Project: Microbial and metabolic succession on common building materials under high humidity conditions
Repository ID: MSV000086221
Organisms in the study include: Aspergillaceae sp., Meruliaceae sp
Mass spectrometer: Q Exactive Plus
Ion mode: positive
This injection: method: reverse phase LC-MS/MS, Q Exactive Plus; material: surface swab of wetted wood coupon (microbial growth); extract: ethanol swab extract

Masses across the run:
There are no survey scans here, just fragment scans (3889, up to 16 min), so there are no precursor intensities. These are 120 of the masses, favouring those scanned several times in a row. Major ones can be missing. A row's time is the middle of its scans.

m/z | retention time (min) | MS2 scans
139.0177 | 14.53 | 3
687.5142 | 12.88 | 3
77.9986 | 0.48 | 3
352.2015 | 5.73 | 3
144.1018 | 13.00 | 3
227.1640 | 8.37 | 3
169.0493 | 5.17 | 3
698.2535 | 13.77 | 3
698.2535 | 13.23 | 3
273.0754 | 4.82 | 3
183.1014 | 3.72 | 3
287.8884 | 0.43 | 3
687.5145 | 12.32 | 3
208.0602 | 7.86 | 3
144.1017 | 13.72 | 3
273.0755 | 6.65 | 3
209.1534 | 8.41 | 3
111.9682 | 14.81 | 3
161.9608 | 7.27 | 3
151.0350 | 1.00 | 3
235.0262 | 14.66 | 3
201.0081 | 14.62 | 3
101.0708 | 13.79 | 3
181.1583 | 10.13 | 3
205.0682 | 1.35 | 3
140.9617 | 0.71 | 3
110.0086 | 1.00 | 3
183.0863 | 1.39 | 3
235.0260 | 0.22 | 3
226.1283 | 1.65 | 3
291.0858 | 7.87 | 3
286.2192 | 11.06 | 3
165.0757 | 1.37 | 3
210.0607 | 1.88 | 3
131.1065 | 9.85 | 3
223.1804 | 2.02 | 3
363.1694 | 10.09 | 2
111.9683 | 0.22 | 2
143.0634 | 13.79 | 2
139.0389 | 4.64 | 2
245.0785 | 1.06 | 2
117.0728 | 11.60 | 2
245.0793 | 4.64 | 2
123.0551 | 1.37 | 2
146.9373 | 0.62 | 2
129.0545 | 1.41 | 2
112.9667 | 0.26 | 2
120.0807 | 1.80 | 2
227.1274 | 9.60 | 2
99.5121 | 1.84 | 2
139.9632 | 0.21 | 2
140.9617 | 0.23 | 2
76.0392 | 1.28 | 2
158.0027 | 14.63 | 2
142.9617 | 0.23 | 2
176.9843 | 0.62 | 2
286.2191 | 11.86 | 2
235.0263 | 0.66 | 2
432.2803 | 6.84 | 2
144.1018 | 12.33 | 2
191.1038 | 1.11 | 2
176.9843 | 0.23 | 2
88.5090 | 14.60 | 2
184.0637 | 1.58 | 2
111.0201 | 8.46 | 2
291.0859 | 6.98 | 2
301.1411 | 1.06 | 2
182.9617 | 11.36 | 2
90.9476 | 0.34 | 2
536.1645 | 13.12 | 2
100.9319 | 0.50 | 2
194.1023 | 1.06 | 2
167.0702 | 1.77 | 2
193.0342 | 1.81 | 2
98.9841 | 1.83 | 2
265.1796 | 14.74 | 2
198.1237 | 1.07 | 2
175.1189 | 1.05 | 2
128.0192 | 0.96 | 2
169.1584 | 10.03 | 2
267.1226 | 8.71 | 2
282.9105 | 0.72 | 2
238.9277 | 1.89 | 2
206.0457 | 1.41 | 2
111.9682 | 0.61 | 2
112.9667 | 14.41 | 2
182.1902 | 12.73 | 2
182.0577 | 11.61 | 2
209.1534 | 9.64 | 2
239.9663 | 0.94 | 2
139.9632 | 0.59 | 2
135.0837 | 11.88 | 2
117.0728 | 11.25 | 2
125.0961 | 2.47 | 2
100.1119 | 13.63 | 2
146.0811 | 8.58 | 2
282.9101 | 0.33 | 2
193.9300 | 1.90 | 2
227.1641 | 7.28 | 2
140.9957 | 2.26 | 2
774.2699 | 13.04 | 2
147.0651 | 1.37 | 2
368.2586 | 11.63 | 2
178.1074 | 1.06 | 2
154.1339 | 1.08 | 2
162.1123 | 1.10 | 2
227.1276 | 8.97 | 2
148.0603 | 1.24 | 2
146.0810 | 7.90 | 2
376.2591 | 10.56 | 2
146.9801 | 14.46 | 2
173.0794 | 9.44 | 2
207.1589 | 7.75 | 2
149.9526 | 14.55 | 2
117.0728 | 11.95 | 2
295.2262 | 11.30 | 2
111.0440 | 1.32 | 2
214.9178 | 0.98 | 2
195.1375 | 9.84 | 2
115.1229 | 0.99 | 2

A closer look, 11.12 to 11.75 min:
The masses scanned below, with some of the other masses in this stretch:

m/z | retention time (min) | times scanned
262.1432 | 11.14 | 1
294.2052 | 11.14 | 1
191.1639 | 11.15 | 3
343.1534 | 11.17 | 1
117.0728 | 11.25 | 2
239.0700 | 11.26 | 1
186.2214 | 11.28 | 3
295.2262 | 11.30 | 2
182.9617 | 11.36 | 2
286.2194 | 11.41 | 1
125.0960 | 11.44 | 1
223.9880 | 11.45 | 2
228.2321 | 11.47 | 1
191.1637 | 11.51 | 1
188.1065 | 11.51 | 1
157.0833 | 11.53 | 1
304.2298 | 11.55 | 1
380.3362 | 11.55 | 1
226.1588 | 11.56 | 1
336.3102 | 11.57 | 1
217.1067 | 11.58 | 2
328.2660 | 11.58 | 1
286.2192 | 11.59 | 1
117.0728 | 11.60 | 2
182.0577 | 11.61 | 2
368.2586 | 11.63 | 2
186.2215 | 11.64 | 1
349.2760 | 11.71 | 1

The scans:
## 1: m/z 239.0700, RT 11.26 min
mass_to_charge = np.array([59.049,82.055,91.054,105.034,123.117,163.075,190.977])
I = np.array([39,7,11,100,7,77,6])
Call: The ion is C15H11O3+.

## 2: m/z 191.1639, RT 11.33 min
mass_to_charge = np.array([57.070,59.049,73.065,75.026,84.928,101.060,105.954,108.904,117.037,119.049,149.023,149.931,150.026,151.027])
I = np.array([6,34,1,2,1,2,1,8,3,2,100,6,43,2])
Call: Ion formula probably C10H23O3+. This scan alone may not settle the call. Some main peaks are unassigned, so the spectrum may be mixed.

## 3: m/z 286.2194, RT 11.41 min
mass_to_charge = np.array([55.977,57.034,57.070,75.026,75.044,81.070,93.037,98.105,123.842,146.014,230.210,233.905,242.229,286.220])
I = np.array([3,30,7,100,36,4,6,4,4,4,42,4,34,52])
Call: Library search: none. No confident formula. Neutral losses: CO2 to 242.229. Small ions: 75.044 C3H7O2+, 57.070 C4H9+, 57.034 C3H5O+.

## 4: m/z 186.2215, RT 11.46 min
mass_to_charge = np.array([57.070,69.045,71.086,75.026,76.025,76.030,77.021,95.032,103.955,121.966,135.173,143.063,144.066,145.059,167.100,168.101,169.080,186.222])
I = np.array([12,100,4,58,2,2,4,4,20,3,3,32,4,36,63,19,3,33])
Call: The ion is C12H28N+. Possibly formed in the source. Some main peaks are unassigned, so the spectrum may be mixed.

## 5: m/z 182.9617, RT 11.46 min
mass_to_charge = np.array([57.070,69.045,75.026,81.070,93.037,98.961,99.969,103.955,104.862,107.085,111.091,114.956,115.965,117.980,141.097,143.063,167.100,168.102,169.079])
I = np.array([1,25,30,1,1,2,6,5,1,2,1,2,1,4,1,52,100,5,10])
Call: Reads as inorganic or metal-containing ion. This scan alone may not settle the call. Confidence 0.73.

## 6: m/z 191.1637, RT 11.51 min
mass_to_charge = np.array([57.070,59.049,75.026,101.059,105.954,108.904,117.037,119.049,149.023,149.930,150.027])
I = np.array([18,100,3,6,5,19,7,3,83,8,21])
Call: Ion C10H23O3+, likely [M+H]+ of C10H22O3; structure open. Some main peaks are unassigned, so the spectrum may be mixed.

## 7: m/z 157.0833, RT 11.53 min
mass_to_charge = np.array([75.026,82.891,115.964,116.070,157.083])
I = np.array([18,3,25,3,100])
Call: Ion formula probably C6H14NaO3+. Another ion of the same compound would help confirm this.

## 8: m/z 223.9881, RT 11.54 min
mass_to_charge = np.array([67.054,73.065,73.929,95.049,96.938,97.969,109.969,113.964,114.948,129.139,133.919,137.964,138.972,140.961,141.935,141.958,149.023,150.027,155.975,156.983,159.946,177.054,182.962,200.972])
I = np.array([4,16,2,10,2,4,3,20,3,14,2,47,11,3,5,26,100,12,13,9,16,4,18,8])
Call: Reads as inorganic or metal-containing ion. Confidence 0.80.

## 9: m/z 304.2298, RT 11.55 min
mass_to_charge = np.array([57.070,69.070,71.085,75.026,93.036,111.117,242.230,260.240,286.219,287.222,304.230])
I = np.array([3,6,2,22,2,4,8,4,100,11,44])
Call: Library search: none. Tentative formulas, best first: C16H34NO2S+ 0.41. Neutral losses: H2O to 286.219. Small ions: 69.070 C5H9+.

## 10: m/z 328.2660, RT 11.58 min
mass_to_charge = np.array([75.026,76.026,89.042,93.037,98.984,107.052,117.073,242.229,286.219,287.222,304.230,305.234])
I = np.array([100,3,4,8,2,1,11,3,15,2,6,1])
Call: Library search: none. Tentative formulas, best first: C19H38NOS+ 0.22. Neutral losses: C3H6 to 286.219.

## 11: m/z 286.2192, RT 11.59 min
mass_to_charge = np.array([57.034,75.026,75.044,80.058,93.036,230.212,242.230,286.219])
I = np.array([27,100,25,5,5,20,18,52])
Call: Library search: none. Tentative formulas, best first: C16H32NOS+ 0.61. If right, neutral C16H31NOS, [M+H]+. Assuming C16H32NOS+: fragment formulas: 93.036 C3H9OS+, 75.026 C3H7S+, 57.034 C3H5O+.

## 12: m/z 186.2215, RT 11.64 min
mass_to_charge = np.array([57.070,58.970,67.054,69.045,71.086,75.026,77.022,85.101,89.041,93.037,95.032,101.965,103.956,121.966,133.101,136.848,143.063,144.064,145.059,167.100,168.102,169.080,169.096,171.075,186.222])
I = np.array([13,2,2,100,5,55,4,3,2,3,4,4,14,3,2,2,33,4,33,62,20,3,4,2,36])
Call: Ion formula probably C12H28N+. Possibly formed in the source. Some main peaks are unassigned, so the spectrum may be mixed.

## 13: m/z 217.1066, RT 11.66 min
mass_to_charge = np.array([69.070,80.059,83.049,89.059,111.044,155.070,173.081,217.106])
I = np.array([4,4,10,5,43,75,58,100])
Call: Tentatively Lactone G (AA-DEG), O=C1CCCCC(=O)OCCOCCO1 or a related isomer (C10H16O5, [M+H]+). Confidence 0.67.
Peaks:
69.070 C5H9+
83.049 C5H7O+
89.059 C4H9O2+
111.044 C6H7O2+
155.070 C8H11O3+ (loss of C2H6O2)
173.081 C8H13O4+ (loss of C2H4O)
217.106 precursor
Structure candidates, most likely first:
Lactone G (AA-DEG), O=C1CCCCC(=O)OCCOCCO1 as [M+H]+, p=47%
bis(2-hydroxyethyl) hexanedioate, O=C(CCCCC(=O)OCCO)OCCO as [M+H-H2O]+, p=7%
6-[2-(2-hydroxyethoxy)ethoxy]-6-oxohexanoic acid, O=C(O)CCCCC(=O)OCCOCCO as [M+H-H2O]+, p=6%
something else, p=40%

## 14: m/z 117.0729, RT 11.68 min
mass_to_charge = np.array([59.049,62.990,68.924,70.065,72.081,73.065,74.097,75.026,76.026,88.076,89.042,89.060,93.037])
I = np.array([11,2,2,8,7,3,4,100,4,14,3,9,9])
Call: Ion C6H13S+, likely [M+H]+ of C6H12S; structure open. This scan alone may not settle the call. Confidence 0.82.
Peaks:
75.026 C3H7S+ (loss of C3H6)

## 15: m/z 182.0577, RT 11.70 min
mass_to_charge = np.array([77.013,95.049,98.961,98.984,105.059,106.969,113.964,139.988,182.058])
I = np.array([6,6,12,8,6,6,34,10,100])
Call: Reads as inorganic or metal-containing ion. Confidence 0.80.

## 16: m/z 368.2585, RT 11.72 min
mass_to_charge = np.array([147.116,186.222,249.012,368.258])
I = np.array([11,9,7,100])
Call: Ion C24H34NO2+, likely [M+H]+ of C24H33NO2; structure open. Confidence 0.79.
Peaks:
147.116 C11H15+
186.222 C12H28N+
368.258 precursor
Structure candidates for C24H33NO2 [M+H]+, most likely first:
COc1ccccc1C1CCN(Cc2ccc(C(C)(C)C)cc2)CC1OC, p=7%
CCCC(C)N(Cc1ccc(C(C)(C)C)cc1)C(=O)c1cccc(OC)c1, p=3%
something else, p=90%

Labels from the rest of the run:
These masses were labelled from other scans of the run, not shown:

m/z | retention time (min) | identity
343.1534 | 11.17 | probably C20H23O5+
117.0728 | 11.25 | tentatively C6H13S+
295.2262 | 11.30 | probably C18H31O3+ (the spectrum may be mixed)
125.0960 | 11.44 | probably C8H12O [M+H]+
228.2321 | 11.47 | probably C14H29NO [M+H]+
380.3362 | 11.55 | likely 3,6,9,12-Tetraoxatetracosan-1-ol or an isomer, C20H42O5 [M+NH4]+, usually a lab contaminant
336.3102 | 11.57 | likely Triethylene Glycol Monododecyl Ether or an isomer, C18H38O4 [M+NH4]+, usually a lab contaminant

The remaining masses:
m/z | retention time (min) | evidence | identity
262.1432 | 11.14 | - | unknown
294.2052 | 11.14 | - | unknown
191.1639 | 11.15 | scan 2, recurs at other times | tentatively C10H23O3+ (the spectrum may be mixed) (perhaps background, or a peak's tail)
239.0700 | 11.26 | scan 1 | probably C15H11O3+
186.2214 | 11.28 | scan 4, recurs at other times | probably C12H28N+ (the spectrum may be mixed) (perhaps background, or a peak's tail)
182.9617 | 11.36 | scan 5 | probably an inorganic or metal-containing ion
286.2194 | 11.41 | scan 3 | unknown
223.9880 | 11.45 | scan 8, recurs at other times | probably an inorganic or metal-containing ion (perhaps background, or a peak's tail)
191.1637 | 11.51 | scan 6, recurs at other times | probably C10H22O3 [M+H]+ (the spectrum may be mixed) (perhaps background, or a peak's tail)
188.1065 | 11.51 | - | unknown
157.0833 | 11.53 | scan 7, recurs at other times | tentatively C6H14NaO3+ (perhaps background, or a peak's tail)
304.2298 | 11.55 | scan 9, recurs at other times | unknown (perhaps background, or a peak's tail)
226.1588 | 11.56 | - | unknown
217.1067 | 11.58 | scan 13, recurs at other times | tentatively Lactone G (AA-DEG) or an isomer, C10H16O5 [M+H]+, usually a lab contaminant (perhaps background, or a peak's tail)
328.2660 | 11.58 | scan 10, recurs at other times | unknown (perhaps background, or a peak's tail)
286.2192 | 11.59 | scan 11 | unknown
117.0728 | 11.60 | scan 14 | probably C6H12S [M+H]+
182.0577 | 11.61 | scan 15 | probably an inorganic or metal-containing ion
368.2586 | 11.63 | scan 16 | probably C24H33NO2 [M+H]+
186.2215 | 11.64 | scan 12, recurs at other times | tentatively C12H28N+ (the spectrum may be mixed) (perhaps background, or a peak's tail)
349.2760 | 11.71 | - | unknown